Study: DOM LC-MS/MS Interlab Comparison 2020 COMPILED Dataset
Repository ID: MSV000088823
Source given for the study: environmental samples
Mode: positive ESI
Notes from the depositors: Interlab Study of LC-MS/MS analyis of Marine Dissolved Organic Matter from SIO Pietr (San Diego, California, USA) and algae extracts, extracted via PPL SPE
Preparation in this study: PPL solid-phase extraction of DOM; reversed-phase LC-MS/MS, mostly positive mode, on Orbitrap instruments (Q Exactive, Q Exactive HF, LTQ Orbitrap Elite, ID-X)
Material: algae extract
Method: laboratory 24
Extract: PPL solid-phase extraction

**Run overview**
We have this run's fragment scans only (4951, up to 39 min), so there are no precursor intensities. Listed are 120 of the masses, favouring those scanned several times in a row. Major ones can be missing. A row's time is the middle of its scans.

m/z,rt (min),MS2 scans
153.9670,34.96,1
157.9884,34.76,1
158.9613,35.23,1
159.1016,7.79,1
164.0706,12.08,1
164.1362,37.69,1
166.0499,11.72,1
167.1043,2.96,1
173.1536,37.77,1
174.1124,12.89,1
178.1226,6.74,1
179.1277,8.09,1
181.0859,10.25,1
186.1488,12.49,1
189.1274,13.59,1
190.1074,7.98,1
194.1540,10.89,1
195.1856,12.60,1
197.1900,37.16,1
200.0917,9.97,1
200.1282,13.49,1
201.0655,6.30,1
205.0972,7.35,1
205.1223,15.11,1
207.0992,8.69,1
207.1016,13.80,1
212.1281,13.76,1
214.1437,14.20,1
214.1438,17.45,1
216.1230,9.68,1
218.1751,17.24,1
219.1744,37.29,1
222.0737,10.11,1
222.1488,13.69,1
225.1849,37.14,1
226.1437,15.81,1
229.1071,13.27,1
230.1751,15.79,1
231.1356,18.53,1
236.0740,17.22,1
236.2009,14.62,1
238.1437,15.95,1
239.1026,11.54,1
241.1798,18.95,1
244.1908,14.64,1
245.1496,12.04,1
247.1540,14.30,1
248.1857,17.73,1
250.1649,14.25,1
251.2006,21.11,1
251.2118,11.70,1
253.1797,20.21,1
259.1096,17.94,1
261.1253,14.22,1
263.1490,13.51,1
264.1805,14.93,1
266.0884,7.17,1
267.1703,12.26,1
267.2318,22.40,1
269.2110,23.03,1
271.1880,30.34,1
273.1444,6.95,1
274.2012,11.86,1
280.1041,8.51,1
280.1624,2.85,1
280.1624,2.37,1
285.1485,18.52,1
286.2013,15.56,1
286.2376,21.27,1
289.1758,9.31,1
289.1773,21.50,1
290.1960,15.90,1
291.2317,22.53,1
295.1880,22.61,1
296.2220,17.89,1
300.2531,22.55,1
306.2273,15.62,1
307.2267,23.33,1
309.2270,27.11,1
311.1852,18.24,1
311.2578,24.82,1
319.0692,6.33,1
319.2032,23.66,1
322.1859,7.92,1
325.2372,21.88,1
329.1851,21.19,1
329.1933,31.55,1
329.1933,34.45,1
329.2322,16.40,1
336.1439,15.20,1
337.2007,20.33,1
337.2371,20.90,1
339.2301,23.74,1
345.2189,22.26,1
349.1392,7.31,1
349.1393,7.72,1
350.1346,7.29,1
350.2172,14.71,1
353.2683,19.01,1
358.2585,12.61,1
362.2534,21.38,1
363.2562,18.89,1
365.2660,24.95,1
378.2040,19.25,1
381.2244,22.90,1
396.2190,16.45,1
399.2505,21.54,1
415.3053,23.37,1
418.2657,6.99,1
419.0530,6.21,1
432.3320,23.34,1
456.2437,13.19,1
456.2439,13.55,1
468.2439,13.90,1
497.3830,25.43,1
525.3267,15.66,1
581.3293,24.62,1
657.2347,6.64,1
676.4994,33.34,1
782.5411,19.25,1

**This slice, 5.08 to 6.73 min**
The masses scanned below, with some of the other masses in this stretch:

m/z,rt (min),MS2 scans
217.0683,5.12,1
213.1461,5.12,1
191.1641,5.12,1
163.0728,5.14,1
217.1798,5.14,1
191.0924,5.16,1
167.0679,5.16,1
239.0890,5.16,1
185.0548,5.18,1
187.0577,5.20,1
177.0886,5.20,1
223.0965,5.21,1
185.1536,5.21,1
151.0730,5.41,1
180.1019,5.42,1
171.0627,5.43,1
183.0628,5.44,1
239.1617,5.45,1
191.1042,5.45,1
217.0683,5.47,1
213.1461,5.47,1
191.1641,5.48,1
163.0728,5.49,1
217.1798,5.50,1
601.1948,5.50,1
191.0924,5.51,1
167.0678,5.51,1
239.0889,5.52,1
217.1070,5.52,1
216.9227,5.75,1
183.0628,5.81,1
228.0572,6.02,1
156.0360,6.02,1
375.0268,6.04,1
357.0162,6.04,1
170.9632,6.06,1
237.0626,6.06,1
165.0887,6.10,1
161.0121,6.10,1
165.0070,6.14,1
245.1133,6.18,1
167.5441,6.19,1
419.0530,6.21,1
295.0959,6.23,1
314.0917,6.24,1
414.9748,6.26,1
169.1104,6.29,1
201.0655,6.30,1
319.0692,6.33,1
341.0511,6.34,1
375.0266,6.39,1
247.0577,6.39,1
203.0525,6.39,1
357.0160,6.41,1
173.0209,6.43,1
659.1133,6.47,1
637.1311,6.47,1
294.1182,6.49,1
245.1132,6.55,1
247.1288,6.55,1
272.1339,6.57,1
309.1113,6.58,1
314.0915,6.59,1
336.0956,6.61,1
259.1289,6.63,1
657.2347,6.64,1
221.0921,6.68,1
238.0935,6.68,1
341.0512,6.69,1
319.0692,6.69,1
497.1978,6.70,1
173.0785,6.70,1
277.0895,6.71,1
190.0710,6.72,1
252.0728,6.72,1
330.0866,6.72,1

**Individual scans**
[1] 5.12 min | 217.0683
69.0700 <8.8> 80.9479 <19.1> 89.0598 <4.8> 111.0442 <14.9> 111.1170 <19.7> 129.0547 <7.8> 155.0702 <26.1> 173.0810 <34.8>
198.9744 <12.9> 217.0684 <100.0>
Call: Ion formula probably C7H14NaO6+. May be an in-source fragment.

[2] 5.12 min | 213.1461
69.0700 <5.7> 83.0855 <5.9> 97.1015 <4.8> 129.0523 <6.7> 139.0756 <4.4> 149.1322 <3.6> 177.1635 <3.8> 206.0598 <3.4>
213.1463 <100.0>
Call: Ion C10H22NaO3+, likely [M+Na]+ of C10H22O3; structure open. Estimated probability 0.92. Likely class: Organooxygen compounds. This ion alone may not settle the call.
Annotated peaks:
213.1463 = C10H22NaO3+ (precursor)
129.0523 = C4H10NaO3+ (loss of C6H12)
97.1015 = C7H13+
83.0855 = C6H11+
69.0700 = C5H9+

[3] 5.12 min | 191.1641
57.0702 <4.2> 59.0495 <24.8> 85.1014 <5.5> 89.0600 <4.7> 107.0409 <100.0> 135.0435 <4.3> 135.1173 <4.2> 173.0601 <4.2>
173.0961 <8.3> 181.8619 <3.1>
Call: Ion formula probably C10H23O3+. Some main peaks are unassigned, so the spectrum may be mixed.

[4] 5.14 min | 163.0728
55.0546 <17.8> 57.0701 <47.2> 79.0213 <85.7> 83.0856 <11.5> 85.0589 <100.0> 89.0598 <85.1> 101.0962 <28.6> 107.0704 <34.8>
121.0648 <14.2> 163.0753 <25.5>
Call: Ion C10H11O2+, likely [M+H]+ of C10H10O2; structure open. Some main peaks are unassigned, so the spectrum may be mixed.

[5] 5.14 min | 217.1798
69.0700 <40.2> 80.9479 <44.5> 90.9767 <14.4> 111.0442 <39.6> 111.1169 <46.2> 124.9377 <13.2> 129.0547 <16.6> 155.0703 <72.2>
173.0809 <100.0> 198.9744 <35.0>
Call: Ion formula C12H25O3+; adduct and structure open. This ion alone may not settle the call.

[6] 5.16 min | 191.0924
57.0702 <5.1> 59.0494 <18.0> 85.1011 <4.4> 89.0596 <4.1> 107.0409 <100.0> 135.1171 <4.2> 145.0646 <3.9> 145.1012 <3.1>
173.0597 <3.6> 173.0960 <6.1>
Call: Neutral losses: C5H8O4 to 59.0494. By mass alone: 59.0494 C3H7O+, 57.0702 C4H9+. No confident formula. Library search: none.

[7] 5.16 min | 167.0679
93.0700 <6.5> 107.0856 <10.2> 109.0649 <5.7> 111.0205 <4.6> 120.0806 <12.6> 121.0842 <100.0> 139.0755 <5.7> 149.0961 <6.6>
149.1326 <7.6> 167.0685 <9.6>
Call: No confident formula. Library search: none.

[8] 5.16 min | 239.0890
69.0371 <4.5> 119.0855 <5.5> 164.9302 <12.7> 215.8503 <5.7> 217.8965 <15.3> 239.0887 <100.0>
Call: Ion formula probably C10H16NaO5+. This ion alone may not settle the call.

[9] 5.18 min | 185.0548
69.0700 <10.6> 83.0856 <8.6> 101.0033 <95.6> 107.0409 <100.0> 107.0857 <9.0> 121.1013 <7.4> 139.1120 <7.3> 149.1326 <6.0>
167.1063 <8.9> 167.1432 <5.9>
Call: No confident formula. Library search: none.

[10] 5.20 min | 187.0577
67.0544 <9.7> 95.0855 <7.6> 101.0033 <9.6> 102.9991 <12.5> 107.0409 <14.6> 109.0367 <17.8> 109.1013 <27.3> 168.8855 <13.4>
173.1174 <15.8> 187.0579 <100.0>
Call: Ion formula probably C6H12NaO5+. This ion alone may not settle the call.

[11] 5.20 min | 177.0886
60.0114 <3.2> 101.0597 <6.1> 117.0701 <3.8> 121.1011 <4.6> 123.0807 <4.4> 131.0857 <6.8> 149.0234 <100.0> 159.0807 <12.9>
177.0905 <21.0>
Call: Ion formula C9H14NaO2+; adduct and structure open. This ion alone may not settle the call. Some main peaks are unassigned, so the spectrum may be mixed.

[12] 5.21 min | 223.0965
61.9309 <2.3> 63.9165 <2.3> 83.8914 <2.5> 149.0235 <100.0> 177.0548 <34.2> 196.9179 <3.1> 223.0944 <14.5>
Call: Tentatively Diethyl phthalate, CCOC(=O)c1ccccc1C(=O)OCC (C12H14O4, [M+H]+). Estimated probability 0.65.
Candidates for C12H14O4 [M+H]+, with the chance of each:
Diethyl phthalate, CCOC(=O)c1ccccc1C(=O)OCC 65%
not listed 35%
Annotated peaks:
223.0944 = C12H15O4+ (precursor)
177.0548 = C10H9O3+ (loss of C2H6O)
149.0235 = C8H5O3+ (loss of C4H10O)

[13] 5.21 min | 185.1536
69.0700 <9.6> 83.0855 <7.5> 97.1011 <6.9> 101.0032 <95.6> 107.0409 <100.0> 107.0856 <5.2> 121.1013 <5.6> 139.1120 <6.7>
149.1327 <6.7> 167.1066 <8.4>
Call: Ion C11H21O2+, likely [M+H]+ of C11H20O2; structure open.

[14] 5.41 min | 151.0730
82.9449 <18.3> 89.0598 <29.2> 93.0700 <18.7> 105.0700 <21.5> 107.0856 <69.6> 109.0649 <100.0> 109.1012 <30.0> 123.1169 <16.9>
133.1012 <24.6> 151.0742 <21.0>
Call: Ion C9H11O2+, likely [M+H]+ of C9H10O2; structure open. Estimated probability 0.78.
Annotated peaks:
151.0742 = C9H11O2+ (precursor)
109.0649 = C7H9O+ (loss of C2H2O)
107.0856 = C8H11+ (loss of CO2)
105.0700 = C8H9+ (loss of CH2O2)
93.0700 = C7H9+ (loss of C2H2O2)

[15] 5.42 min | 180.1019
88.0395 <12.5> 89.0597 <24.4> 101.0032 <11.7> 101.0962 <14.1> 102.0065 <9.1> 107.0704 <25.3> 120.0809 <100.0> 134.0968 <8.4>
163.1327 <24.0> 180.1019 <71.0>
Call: [M+H]+ of C10H13NO2; a weak lead is Methyl l-phenylalaninate, COC(=O)C(N)Cc1ccccc1 or something close to it. Estimated probability 0.60.
Candidates for C10H13NO2 [M+H]+, with the chance of each:
Methyl l-phenylalaninate, COC(=O)C(N)Cc1ccccc1 35%
not listed 65%
Annotated peaks:
180.1019 = C10H14NO2+ (precursor)
134.0968 = C9H12N+ (loss of CH2O2)
120.0809 = C8H10N+ (loss of C2H4O2)
88.0395 = C3H6NO2+ (loss of C7H8)

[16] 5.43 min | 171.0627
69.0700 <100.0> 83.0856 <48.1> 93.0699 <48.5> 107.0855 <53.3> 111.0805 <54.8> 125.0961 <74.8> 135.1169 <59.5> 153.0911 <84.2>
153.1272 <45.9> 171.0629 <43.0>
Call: Ion C6H12NaO4+, likely [M+Na]+ of C6H12O4; structure open.

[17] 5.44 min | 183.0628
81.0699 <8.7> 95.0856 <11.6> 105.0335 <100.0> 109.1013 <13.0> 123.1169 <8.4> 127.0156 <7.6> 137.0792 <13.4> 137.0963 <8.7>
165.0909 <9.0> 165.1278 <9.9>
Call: Ion formula probably C7H12NaO4+. Estimated probability 0.73.
Candidates for C7H12O4 [M+Na]+, with the chance of each:
3,3-Dimethylglutaric acid, CC(C)(CC(=O)O)CC(=O)O 8%
2,2-dimethylglutaric acid, CC(C)(CCC(=O)O)C(=O)O 6%
not listed 86%
Annotated peaks:
105.0335 = C7H5O+
81.0699 = C6H9+ (loss of CH3NaO4)

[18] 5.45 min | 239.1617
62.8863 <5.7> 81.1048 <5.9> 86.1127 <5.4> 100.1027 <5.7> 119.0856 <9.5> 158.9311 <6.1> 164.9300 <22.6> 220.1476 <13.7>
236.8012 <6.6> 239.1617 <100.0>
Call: Ion formula probably C12H24NaO3+. This ion alone may not settle the call.

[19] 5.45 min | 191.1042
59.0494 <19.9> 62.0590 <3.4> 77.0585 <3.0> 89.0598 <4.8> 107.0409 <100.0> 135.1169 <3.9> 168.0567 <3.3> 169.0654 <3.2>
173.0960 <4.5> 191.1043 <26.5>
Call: Ion formula probably C10H16NaO2+. A better scan would help confirm this. Some main peaks are unassigned, so the spectrum may be mixed.

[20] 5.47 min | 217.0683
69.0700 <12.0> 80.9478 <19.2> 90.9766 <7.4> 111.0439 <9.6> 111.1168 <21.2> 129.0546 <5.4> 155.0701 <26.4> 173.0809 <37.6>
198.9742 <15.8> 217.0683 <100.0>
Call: Ion formula probably C7H14NaO6+. This spectrum alone may not be enough to confirm it.

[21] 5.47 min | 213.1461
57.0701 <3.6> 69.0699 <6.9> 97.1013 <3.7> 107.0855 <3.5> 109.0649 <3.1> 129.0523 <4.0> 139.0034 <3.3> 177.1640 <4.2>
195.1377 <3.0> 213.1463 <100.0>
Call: Ion C10H22NaO3+, likely [M+Na]+ of C10H22O3; structure open. This ion alone may not settle the call. Estimated probability 0.83.
Annotated peaks:
213.1463 = C10H22NaO3+ (precursor)
129.0523 = C4H10NaO3+ (loss of C6H12)
107.0855 = C8H11+
97.1013 = C7H13+
69.0699 = C5H9+
57.0701 = C4H9+ (loss of C6H13NaO3)

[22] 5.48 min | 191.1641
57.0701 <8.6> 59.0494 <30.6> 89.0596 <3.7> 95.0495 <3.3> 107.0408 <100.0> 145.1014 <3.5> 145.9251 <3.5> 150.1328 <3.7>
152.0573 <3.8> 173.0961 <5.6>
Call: Ion formula probably C10H23O3+. Some main peaks are unassigned, so the spectrum may be mixed.

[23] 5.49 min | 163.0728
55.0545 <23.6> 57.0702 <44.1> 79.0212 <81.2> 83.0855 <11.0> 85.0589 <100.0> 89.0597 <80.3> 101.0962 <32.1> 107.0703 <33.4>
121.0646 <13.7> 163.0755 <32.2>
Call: Ion C10H11O2+, likely [M+H]+ of C10H10O2; structure open. Some main peaks are unassigned, so the spectrum may be mixed.

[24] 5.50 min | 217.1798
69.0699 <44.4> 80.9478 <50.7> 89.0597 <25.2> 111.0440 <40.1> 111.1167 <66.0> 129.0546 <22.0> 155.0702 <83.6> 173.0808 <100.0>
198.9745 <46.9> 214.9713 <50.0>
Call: Ion formula probably C12H25O3+.

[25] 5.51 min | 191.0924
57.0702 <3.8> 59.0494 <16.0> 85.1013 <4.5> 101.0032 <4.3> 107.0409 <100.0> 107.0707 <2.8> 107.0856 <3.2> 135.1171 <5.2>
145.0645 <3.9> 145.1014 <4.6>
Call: Neutral losses: C5H8O4 to 59.0494. By mass alone: 59.0494 C3H7O+. No confident formula. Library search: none.

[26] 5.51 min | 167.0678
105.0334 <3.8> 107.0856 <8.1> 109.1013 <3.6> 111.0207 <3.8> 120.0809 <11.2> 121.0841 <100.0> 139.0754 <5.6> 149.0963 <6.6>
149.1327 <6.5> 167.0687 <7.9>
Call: No confident formula. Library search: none.

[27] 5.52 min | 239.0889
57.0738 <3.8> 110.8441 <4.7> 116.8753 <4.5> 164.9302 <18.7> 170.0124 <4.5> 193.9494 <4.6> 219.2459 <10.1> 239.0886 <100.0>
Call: Ion formula probably C10H16NaO5+. This ion alone may not settle the call.

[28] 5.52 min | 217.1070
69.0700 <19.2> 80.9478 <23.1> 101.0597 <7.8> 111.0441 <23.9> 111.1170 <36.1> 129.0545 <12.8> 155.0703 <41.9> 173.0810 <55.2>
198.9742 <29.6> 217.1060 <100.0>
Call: Ion C10H17O5+, likely [M+H]+ of C10H16O5; structure open. Estimated probability 0.81.
Candidates, with the chance of each:
Lactone G (AA-DEG), O=C1CCCCC(=O)OCCOCCO1 as [M+H]+ 32%
bis(2-hydroxyethyl) hexanedioate, O=C(CCCCC(=O)OCCO)OCCO as [M+H-H2O]+ 8%
not listed 60%
Annotated peaks:
217.1060 = C10H17O5+ (precursor)
173.0810 = C8H13O4+ (loss of C2H4O)
155.0703 = C8H11O3+ (loss of C2H6O2)
129.0545 = C6H9O3+ (loss of C4H8O2)
111.1170 = C8H15+ (loss of C2H2O5)
111.0441 = C6H7O2+ (loss of C4H10O3)
101.0597 = C5H9O2+ (loss of C5H8O3)
69.0700 = C5H9+ (loss of C5H8O5)

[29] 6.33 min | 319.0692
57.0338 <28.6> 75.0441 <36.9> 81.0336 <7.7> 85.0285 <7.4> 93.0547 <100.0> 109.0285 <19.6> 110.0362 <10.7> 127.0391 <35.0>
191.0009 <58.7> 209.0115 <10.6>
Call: Ion C9H19O10S+, likely [M+H]+ of C9H18O10S; structure open. Estimated probability 0.98. Likely class: Glycerolipids.
Candidates for C9H18O10S [M+H]+, with the chance of each:
O=S(=O)(O)CC1OC(OCC(O)CO)C(O)C(O)C1O 48%
O=S(=O)(O)CC1OC(OC(CO)CO)C(O)C(O)C1O 12%
not listed 40%
Annotated peaks:
209.0115 = C6H9O6S+
191.0009 = C6H7O5S+
127.0391 = C6H7O3+
110.0362 = C6H6O2+•
109.0285 = C6H5O2+
93.0547 = C3H9O3+
85.0285 = C4H5O2+
81.0336 = C5H5O+
75.0441 = C3H7O2+
57.0338 = C3H5O+

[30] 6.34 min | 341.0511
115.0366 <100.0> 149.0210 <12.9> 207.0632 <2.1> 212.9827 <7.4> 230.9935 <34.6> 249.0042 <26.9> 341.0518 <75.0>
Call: Comes out with scan 29, and together they fit one molecule, C9H18O10S, as [M+H]+ there and [M+Na]+ here. Likely O=S(=O)(O)CC1OC(OCC(O)CO)C(O)C(O)C1O or a close isomer (C9H18O10S, [M+Na]+). Estimated probability 0.71. Likely class: Glycerolipids.
Annotated peaks:
341.0518 = C9H18NaO10S+ (precursor)
249.0042 = C6H10NaO7S+ (loss of C3H8O3)
115.0366 = C3H8NaO3+

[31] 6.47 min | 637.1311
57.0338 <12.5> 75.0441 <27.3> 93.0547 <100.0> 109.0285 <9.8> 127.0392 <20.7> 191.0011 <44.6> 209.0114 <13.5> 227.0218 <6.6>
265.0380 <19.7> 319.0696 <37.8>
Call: Ion formula C18H37O20S2+; adduct and structure open. Estimated probability 0.98. Likely class: Glycerolipids.
Annotated peaks:
319.0696 = C9H19O10S+
265.0380 = C9H13O7S+
227.0218 = C6H11O7S+
209.0114 = C6H9O6S+
191.0011 = C6H7O5S+
127.0392 = C6H7O3+
109.0285 = C6H5O2+
93.0547 = C3H9O3+
75.0441 = C3H7O2+
57.0338 = C3H5O+

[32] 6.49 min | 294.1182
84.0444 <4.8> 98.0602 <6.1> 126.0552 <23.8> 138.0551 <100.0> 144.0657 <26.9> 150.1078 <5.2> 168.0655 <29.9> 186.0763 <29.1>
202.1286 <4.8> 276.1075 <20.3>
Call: [M+H]+ of N-Acetylmuramic Acid (C11H19NO8); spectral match. CC(=O)NC1C(O)OC(CO)C(O)C1OC(C)C(=O)O. Class: Organic oxygen compounds > Organooxygen compounds.
Annotated peaks:
276.1075 = C11H18NO7+ (loss of H2O)
186.0763 = C8H12NO4+ (loss of C3H8O4)
168.0655 = C8H10NO3+
144.0657 = C6H10NO3+ (loss of C5H10O5)
138.0551 = C7H8NO2+
126.0552 = C6H8NO2+ (loss of C5H12O6)
98.0602 = C5H8NO+ (loss of C6H12O7)
84.0444 = C4H6NO+

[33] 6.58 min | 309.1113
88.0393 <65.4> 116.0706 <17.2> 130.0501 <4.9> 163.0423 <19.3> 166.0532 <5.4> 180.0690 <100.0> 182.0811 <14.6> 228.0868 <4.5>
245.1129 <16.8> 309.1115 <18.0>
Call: Ion C11H21N2O6S+, likely [M+H]+ of C11H20N2O6S; structure open. Estimated probability 0.98. Likely class: Carboxylic acids and derivatives.
Annotated peaks:
309.1115 = C11H21N2O6S+ (precursor)
245.1129 = C10H17N2O5+ (loss of CH4OS)
228.0868 = C10H14NO5+
182.0811 = C9H12NO3+
180.0690 = C6H14NO3S+ (loss of C5H7NO3)
166.0532 = C5H12NO3S+ (loss of C6H9NO3)
163.0423 = C6H11O3S+ (loss of C5H10N2O3)
130.0501 = C5H8NO3+ (loss of C6H13NO3S)
116.0706 = C5H10NO2+ (loss of C6H11NO4S)
88.0393 = C3H6NO2+

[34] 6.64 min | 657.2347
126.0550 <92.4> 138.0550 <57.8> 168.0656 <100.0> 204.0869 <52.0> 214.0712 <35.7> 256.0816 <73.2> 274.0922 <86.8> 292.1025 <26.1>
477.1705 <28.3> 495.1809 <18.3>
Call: Ion formula C25H41N2O18+; adduct and structure open. Estimated probability 1.00. Likely class: Organooxygen compounds.
Annotated peaks:
495.1809 = C19H31N2O13+ (loss of C6H10O5)
477.1705 = C19H29N2O12+ (loss of C6H12O6)
292.1025 = C11H18NO8+
274.0922 = C11H16NO7+
256.0816 = C11H14NO6+
214.0712 = C9H12NO5+
204.0869 = C8H14NO5+
168.0656 = C8H10NO3+
138.0550 = C7H8NO2+
126.0550 = C6H8NO2+

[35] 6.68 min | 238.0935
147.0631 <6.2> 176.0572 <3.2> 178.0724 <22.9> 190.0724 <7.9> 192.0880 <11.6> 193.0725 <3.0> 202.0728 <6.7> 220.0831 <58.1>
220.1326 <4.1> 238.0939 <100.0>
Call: Ion C9H12N5O3+, likely [M+H]+ of C9H11N5O3; structure open. Estimated probability 0.96. Likely class: Pteridines and derivatives.
Candidates for C9H11N5O3 [M+H]+, with the chance of each:
Biopterin, CC(O)C(O)c1cnc2[nH]c(=N)nc(O)c2n1 25%
2-amino-6-(2,3-dihydroxypropyl)-3H-pteridin-4-one, Nc1nc2ncc(CC(O)CO)nc2c(=O)[nH]1 (in silico) 6%
not listed 69%
Annotated peaks:
238.0939 = C9H12N5O3+ (precursor)
220.0831 = C9H10N5O2+ (loss of H2O)
202.0728 = C9H8N5O+ (loss of 2 H2O)
193.0725 = C8H9N4O2+ (loss of CH3NO)
192.0880 = C8H10N5O+ (loss of CH2O2)
190.0724 = C8H8N5O+ (loss of CH4O2)
178.0724 = C7H8N5O+ (loss of C2H4O2)
176.0572 = C7H6N5O+ (loss of C2H6O2)

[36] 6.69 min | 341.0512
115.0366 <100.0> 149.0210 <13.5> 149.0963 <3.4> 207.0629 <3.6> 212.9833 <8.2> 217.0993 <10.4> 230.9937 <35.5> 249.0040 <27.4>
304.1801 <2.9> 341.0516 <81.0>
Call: [M+Na]+ of C9H18O10S; a weak lead is O=S(=O)(O)CC1OC(OCC(O)CO)C(O)C(O)C1O or something close to it. Estimated probability 0.70. Likely class: Glycerolipids.
Annotated peaks:
341.0516 = C9H18NaO10S+ (precursor)
249.0040 = C6H10NaO7S+ (loss of C3H8O3)
115.0366 = C3H8NaO3+

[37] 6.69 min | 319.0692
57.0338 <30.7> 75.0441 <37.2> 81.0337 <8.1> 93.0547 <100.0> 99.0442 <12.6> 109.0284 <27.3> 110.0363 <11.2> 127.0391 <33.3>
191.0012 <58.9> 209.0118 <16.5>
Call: Elutes with scan 36, and the two masses fit one molecule, C9H18O10S, as [M+Na]+ there and [M+H]+ here. That would make the ion C9H19O10S+.
Candidates for C9H18O10S [M+H]+, with the chance of each:
O=S(=O)(O)CC1OC(OCC(O)CO)C(O)C(O)C1O 48%
O=S(=O)(O)CC1OC(OC(CO)CO)C(O)C(O)C1O 12%
not listed 40%
Annotated peaks:
209.0118 = C6H9O6S+
191.0012 = C6H7O5S+
127.0391 = C6H7O3+
110.0363 = C6H6O2+•
109.0284 = C6H5O2+
99.0442 = C5H7O2+
93.0547 = C3H9O3+
81.0337 = C5H5O+
75.0441 = C3H7O2+
57.0338 = C3H5O+

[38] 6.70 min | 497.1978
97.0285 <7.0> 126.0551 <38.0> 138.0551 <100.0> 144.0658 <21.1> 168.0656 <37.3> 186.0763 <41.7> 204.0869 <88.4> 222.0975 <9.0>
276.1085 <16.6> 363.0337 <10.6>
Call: (NAG)(NAM)-None, C19H32N2O13, [M+H]+, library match (level 2). SMILES CC(=O)NC1C(OC2C(CO)OC(O)C(NC(C)=O)C2OC(C)C(=O)O)OC(CO)C(O)C1O. Compound class: Organooxygen compounds.
Annotated peaks:
276.1085 = C11H18NO7+ from *C1C(CO)OC(O)C(NC(C)=O)C1OC(C)C(=O)O
204.0869 = C8H14NO5+ HexNAc oxonium
186.0763 = C8H12NO4+
168.0656 = C8H10NO3+
144.0658 = C6H10NO3+
138.0551 = C7H8NO2+
126.0551 = C6H8NO2+

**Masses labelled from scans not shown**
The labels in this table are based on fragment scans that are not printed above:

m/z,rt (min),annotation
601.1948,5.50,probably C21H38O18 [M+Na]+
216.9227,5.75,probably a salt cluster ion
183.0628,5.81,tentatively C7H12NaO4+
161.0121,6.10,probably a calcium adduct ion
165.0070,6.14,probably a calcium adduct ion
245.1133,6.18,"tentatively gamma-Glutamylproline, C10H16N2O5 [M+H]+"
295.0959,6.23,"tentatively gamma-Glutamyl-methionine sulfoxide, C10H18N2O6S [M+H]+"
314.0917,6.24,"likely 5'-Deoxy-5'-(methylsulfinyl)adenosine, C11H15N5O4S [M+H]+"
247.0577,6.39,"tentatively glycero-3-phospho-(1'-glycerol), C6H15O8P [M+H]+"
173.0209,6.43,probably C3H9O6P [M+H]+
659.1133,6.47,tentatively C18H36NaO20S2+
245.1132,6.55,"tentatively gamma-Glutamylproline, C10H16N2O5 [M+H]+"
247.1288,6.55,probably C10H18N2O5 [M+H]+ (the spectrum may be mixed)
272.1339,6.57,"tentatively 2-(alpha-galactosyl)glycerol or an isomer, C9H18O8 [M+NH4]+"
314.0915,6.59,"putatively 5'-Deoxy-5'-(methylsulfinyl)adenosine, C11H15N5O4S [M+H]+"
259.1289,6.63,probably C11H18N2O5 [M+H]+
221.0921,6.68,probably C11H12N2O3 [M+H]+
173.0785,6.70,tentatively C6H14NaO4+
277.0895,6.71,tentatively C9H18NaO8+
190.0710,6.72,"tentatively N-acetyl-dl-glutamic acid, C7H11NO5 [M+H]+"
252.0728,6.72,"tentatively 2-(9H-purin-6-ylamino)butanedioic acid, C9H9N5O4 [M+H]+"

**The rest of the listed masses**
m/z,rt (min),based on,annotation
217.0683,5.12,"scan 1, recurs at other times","tentatively C7H14NaO6+ (perhaps background, or a peak's tail)"
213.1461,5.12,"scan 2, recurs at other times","probably C10H22O3 [M+Na]+ (perhaps background, or a peak's tail)"
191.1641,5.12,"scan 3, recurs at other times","tentatively C10H23O3+ (the spectrum may be mixed) (perhaps background, or a peak's tail)"
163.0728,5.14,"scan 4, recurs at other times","probably C10H10O2 [M+H]+ (the spectrum may be mixed) (perhaps background, or a peak's tail)"
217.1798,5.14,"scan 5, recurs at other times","probably C12H25O3+ (perhaps background, or a peak's tail)"
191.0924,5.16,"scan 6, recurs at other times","no label (perhaps background, or a peak's tail)"
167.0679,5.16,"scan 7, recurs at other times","no label (perhaps background, or a peak's tail)"
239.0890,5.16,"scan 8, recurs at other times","tentatively C10H16NaO5+ (perhaps background, or a peak's tail)"
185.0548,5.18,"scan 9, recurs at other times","no label (perhaps background, or a peak's tail)"
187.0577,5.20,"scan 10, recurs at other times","tentatively C6H12NaO5+ (perhaps background, or a peak's tail)"
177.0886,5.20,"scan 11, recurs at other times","probably C9H14NaO2+ (the spectrum may be mixed) (perhaps background, or a peak's tail)"
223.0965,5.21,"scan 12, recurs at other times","tentatively Diethyl phthalate, C12H14O4 [M+H]+, usually a lab contaminant (perhaps background, or a peak's tail)"
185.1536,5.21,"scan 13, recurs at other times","probably C11H20O2 [M+H]+ (perhaps background, or a peak's tail)"
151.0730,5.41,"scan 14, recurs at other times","probably C9H10O2 [M+H]+ (perhaps background, or a peak's tail)"
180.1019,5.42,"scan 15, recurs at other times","tentatively Methyl l-phenylalaninate or an isomer, C10H13NO2 [M+H]+ (perhaps background, or a peak's tail)"
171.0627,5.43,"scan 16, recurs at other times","probably C6H12O4 [M+Na]+ (perhaps background, or a peak's tail)"
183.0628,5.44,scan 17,tentatively C7H12NaO4+
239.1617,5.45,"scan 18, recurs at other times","tentatively C12H24NaO3+ (perhaps background, or a peak's tail)"
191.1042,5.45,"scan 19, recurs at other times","tentatively C10H16NaO2+ (the spectrum may be mixed) (perhaps background, or a peak's tail)"
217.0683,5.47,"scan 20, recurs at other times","tentatively C7H14NaO6+ (perhaps background, or a peak's tail)"
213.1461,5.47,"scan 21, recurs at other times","probably C10H22O3 [M+Na]+ (perhaps background, or a peak's tail)"
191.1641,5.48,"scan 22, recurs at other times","tentatively C10H23O3+ (the spectrum may be mixed) (perhaps background, or a peak's tail)"
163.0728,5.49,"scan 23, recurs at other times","probably C10H10O2 [M+H]+ (the spectrum may be mixed) (perhaps background, or a peak's tail)"
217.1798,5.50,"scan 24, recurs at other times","tentatively C12H25O3+ (perhaps background, or a peak's tail)"
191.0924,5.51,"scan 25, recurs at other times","no label (perhaps background, or a peak's tail)"
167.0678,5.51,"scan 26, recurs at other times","no label (perhaps background, or a peak's tail)"
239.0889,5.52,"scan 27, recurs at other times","tentatively C10H16NaO5+ (perhaps background, or a peak's tail)"
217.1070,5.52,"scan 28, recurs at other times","probably C10H16O5 [M+H]+ (perhaps background, or a peak's tail)"
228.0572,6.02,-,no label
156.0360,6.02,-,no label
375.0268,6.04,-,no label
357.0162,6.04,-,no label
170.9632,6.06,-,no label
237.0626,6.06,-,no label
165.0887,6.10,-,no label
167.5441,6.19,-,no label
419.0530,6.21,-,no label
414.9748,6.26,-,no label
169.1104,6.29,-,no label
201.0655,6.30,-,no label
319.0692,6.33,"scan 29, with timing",probably [M+H]+ of the molecule that gives 341.0511 (likely O=S(=O)(O)CC1OC(OCC(O)CO)C(O)C(O)C1O or an isomer)
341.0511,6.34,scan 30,"likely O=S(=O)(O)CC1OC(OCC(O)CO)C(O)C(O)C1O or an isomer, C9H18O10S [M+Na]+"
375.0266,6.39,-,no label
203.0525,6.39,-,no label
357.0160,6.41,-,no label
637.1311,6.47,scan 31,C18H37O20S2+
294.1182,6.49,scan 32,"putatively N-Acetylmuramic Acid, C11H19NO8 [M+H]+"
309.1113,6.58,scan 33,probably C11H20N2O6S [M+H]+
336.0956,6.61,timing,probably [M+NH4]+ of the molecule that gives 341.0512 (tentatively O=S(=O)(O)CC1OC(OCC(O)CO)C(O)C(O)C1O or an isomer)
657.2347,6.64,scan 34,C25H41N2O18+
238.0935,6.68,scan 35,probably C9H11N5O3 [M+H]+
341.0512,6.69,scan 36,"tentatively O=S(=O)(O)CC1OC(OCC(O)CO)C(O)C(O)C1O or an isomer, C9H18O10S [M+Na]+"
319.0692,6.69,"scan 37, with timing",probably [M+H]+ of the molecule that gives 341.0512 (tentatively O=S(=O)(O)CC1OC(OCC(O)CO)C(O)C(O)C1O or an isomer)
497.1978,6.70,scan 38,"putatively (NAG)(NAM)-None, C19H32N2O13 [M+H]+"
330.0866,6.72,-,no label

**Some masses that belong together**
- At 6.34 min, 2 masses probably come from one molecule, likely O=S(=O)(O)CC1OC(OCC(O)CO)C(O)C(O)C1O or an isomer (C9H18O10S): 341.0511 [M+Na]+ and 319.0692 [M+H]+.
- At 6.69 min, 3 masses probably come from one molecule, tentatively O=S(=O)(O)CC1OC(OCC(O)CO)C(O)C(O)C1O or an isomer (C9H18O10S): 341.0512 [M+Na]+, 319.0692 [M+H]+ and 336.0956 [M+NH4]+.